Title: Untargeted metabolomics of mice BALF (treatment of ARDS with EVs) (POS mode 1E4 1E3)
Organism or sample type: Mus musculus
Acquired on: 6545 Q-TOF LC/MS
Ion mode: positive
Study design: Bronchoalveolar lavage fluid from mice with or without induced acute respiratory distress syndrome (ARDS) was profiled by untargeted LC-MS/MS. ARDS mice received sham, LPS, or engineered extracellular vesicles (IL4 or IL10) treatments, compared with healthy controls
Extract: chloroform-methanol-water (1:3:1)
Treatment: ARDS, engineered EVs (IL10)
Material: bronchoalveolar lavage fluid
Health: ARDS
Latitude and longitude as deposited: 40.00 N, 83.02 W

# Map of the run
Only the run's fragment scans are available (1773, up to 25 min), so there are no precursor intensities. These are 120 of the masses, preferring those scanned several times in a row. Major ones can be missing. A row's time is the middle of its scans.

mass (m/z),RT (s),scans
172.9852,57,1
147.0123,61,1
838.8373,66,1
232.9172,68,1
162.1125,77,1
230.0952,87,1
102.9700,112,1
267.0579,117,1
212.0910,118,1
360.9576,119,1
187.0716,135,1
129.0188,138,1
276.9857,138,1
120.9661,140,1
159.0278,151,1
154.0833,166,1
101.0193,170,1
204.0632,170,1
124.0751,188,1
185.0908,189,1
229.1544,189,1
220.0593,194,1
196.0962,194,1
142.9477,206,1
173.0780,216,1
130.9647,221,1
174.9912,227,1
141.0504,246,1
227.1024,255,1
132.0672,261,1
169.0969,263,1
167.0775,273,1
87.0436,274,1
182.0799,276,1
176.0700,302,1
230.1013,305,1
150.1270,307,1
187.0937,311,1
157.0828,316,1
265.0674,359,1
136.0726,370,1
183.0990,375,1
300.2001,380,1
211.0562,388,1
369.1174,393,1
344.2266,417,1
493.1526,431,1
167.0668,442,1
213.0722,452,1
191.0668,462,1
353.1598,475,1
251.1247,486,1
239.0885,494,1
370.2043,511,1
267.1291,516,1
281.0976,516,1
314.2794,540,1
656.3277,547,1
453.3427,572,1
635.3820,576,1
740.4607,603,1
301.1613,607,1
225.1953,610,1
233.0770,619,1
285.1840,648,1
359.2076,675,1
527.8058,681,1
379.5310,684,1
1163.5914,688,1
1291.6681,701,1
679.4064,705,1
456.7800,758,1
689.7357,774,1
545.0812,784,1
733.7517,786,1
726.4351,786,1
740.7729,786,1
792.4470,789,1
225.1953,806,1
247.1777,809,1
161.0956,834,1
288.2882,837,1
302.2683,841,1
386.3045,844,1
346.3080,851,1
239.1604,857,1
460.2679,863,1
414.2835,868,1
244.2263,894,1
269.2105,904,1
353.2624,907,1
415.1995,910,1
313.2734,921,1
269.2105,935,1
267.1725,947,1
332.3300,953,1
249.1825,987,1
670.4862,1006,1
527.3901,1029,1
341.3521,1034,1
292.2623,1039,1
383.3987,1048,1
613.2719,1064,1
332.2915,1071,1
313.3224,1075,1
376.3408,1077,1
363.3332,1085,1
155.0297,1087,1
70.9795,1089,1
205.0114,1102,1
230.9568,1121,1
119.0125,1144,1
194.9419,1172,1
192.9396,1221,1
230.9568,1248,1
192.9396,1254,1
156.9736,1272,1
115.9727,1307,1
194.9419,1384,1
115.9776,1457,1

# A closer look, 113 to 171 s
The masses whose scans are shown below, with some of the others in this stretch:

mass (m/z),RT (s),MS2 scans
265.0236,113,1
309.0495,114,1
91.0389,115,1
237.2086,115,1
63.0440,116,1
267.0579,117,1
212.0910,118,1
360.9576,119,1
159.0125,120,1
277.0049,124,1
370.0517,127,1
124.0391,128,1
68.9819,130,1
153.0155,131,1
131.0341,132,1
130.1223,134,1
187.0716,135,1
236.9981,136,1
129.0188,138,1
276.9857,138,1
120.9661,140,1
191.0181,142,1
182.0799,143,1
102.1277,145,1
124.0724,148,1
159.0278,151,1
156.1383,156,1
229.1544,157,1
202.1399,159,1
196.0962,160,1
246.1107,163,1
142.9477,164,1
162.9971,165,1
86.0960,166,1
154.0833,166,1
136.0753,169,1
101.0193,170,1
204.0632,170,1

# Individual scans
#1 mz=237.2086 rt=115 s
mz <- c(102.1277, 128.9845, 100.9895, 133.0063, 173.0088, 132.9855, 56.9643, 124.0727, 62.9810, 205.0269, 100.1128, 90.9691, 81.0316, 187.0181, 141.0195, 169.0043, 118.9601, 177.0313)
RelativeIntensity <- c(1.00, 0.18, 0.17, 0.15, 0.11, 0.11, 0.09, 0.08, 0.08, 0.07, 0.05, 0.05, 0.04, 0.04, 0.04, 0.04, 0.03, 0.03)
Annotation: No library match. No formula scored well.

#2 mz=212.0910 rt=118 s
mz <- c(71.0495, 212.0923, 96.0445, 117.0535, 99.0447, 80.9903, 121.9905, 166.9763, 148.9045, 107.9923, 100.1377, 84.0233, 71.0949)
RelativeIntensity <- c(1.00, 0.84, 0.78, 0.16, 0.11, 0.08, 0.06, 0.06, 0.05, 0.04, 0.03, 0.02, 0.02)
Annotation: The ion is C10H14NO4+. Estimated probability 0.99.
Assigned peaks: 212.0923 C10H14NO4+ precursor; 117.0535 C5H9O3+; 99.0447 C5H7O2+; 96.0445 C5H6NO+; 71.0495 C4H7O+

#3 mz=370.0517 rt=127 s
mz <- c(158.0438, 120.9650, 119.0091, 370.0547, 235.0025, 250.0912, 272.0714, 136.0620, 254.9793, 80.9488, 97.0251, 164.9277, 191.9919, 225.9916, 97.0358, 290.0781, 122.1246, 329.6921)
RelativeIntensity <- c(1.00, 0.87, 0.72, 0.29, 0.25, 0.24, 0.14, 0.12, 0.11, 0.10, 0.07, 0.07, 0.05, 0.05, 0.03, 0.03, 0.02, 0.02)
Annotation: Neutral formula C10H14N5O7P ([M+Na]+); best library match adenosine 5'-monophosphate, SMILES Nc1ncnc2c1ncn2C1OC(COP(=O)(O)O)C(O)C1O. Compound class: Nucleosides, nucleotides, and analogues > Purine nucleotides.
Assigned peaks: 370.0547 C10H14N5NaO7P+ precursor; 250.0912 C8H13N5NaO3+; 97.0251 C3H6NaO2+

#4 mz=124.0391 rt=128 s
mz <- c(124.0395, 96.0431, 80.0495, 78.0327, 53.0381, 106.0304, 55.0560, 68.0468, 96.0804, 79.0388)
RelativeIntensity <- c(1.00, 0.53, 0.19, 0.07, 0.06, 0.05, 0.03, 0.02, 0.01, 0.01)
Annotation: C6H5NO2, seen as [M+H]+. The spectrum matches nicotinic acid, O=C(O)c1cccnc1 (MSI level 2). Ambiguous: Isonicotinic acid (O=C(O)c1ccncc1) fits too. (Organoheterocyclic compounds / Pyridines and derivatives).
Assigned peaks: 124.0395 C6H6NO2+ precursor; 96.0431 C5H6NO+; 80.0495 C5H6N+; 78.0327 C5H4N+; 53.0381 C4H5+

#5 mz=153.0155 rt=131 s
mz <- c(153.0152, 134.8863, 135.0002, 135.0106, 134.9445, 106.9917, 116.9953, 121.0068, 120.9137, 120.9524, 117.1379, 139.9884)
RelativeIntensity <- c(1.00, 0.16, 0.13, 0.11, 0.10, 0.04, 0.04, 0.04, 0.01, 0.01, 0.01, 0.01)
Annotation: Tentative composition C5H6NaO4+. Another ion of the same compound would help confirm this.

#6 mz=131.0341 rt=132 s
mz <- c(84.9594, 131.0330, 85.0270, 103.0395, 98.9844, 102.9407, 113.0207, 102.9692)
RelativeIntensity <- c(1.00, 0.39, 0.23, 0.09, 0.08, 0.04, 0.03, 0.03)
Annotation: Likely formula C5H6O4 ([M+H]+, ion C5H7O4+). Some main peaks are unassigned, so the spectrum may be mixed.

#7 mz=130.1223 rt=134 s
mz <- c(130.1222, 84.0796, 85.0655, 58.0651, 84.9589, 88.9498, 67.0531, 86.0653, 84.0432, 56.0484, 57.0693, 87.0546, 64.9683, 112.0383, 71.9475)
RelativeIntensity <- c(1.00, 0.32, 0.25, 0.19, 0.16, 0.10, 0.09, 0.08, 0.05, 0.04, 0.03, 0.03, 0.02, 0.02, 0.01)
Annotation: The ion is C7H16NO+. Estimated probability 0.99.
Assigned peaks: 130.1222 C7H16NO+ precursor; 85.0655 C5H9O+; 84.0796 C5H10N+; 67.0531 C5H7+; 58.0651 C3H8N+; 57.0693 C4H9+; 56.0484 C3H6N+

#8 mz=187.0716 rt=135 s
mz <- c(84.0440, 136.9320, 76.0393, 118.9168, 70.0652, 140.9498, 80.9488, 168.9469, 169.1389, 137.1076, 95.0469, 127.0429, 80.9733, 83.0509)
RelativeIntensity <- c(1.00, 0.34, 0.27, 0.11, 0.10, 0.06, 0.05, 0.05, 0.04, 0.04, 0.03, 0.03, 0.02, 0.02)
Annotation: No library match. No formula scored well.

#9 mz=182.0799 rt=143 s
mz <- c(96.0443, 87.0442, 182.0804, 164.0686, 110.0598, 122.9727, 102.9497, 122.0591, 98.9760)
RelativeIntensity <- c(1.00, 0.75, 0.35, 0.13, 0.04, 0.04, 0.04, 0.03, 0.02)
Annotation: The ion is C9H12NO3+. Estimated probability 1.00.
Ranked candidates for C9H11NO3 [M+H]+: 0.06 4-(4-oxo-1-pyridinyl)butanoic acid, O=C(O)CCCn1ccc(=O)cc1; 0.04 4-(2-oxo-1-pyridinyl)butanoic acid, O=C(O)CCCn1ccccc1=O; 0.04 O=C([O-])CCC[n+]1cccc(O)c1 (in silico); 0.86 not listed
Assigned peaks: 182.0804 C9H12NO3+ precursor; 110.0598 C6H8NO+; 96.0443 C5H6NO+; 87.0442 C4H7O2+

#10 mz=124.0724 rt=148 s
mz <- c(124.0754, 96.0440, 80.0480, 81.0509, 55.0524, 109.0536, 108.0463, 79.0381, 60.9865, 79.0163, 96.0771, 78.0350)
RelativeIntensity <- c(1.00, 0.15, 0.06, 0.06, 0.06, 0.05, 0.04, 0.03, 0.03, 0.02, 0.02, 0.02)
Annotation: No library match. No formula scored well. Losses from the precursor: CO to 96.0771.

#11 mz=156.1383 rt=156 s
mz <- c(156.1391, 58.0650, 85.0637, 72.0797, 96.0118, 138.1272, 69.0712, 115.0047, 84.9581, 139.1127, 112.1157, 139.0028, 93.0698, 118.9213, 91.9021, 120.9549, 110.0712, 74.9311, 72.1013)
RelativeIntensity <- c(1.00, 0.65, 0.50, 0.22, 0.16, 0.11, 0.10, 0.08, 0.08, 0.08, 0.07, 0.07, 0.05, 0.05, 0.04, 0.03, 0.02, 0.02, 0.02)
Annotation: Likely formula C9H17NO ([M+H]+, ion C9H18NO+). Estimated probability 0.92.
Ranked candidates for C9H17NO [M+H]+: 0.09 Triacetonamine, CC1(C)CC(=O)CC(C)(C)N1; 0.04 1,2,2,3-tetramethylpiperidin-4-one, CC1C(=O)CCN(C)C1(C)C; 0.03 C=CN(CC)CCCC(C)=O (in silico); 0.84 not listed
Assigned peaks: 156.1391 C9H18NO+ precursor; 139.1127 C9H15O+; 138.1272 C9H16N+; 93.0698 C7H9+; 85.0637 C5H9O+; 72.0797 C4H10N+; 58.0650 C3H8N+

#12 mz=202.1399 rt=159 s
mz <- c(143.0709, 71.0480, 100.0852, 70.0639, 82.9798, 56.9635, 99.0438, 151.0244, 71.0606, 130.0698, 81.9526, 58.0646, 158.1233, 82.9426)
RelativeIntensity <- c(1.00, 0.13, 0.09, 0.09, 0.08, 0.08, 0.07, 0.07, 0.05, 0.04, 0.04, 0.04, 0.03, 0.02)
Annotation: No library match. No formula scored well.

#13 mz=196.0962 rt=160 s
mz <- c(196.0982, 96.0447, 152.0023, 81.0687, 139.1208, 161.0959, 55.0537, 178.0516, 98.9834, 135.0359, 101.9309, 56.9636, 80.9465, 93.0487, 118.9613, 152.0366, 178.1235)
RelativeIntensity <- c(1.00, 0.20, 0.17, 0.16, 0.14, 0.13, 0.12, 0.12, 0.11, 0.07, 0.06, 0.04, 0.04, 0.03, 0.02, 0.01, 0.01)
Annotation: Likely formula C10H13NO3 ([M+H]+, ion C10H14NO3+).

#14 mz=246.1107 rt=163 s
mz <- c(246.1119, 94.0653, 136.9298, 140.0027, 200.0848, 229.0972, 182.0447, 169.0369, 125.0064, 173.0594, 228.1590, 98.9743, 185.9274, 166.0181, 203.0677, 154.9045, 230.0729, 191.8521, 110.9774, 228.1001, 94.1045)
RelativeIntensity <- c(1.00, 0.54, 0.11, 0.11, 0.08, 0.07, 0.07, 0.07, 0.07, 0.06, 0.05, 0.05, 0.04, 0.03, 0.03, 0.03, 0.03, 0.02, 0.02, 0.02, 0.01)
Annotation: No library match. Ranked ion formulas (unconfirmed): C14H16NO3+, score 0.17.

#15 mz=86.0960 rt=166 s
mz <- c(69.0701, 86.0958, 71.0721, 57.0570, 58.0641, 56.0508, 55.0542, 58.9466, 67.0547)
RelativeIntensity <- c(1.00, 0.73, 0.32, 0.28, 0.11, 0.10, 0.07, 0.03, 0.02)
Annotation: Likely formula C5H11N ([M+H]+, ion C5H12N+). Estimated probability 0.81.
Assigned peaks: 86.0958 C5H12N+ precursor; 69.0701 C5H9+; 58.0641 C3H8N+; 55.0542 C4H7+

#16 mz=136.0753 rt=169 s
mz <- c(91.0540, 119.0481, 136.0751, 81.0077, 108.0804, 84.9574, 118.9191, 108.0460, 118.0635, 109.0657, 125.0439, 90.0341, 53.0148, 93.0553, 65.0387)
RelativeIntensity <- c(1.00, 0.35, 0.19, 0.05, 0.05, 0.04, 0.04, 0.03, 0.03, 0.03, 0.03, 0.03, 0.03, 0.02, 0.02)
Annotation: The ion is C8H10NO+. Estimated probability 1.00.
Assigned peaks: 136.0751 C8H10NO+ precursor; 119.0481 C8H7O+; 108.0804 C7H10N+; 91.0540 C7H7+

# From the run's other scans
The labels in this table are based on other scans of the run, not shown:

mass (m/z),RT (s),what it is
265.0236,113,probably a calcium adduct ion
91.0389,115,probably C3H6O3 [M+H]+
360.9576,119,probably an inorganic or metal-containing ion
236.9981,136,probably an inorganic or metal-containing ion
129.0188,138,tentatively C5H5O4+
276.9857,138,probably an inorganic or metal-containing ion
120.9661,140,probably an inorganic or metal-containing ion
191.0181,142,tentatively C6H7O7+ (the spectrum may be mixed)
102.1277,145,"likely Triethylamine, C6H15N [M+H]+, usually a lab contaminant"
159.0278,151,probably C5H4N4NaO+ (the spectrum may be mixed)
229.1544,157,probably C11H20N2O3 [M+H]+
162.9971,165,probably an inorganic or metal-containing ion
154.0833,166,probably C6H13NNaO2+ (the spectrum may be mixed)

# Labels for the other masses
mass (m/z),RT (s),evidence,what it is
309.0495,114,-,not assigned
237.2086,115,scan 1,not assigned
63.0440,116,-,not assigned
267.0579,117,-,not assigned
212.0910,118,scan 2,C10H14NO4+
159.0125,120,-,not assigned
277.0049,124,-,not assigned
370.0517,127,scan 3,"putatively adenosine 5'-monophosphate, C10H14N5O7P [M+Na]+"
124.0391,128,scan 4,"putatively nicotinic acid or an isomer, C6H5NO2 [M+H]+"
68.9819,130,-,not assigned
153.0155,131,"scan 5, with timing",probably [M+Na]+ of the molecule that gives 131.0341 (C5H6O4)
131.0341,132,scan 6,probably C5H6O4 [M+H]+ (the spectrum may be mixed)
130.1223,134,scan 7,C7H16NO+
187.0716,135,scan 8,not assigned
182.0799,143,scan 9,C9H12NO3+
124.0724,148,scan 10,not assigned
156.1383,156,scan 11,probably C9H17NO [M+H]+
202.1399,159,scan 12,not assigned
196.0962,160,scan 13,probably C10H13NO3 [M+H]+
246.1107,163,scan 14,not assigned
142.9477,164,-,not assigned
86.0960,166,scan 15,probably C5H11N [M+H]+
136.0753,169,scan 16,C8H10NO+
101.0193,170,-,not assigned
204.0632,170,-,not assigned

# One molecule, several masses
- At 132 s, 2 masses probably come from one molecule, C5H6O4: 131.0341 [M+H]+ and 153.0155 [M+Na]+.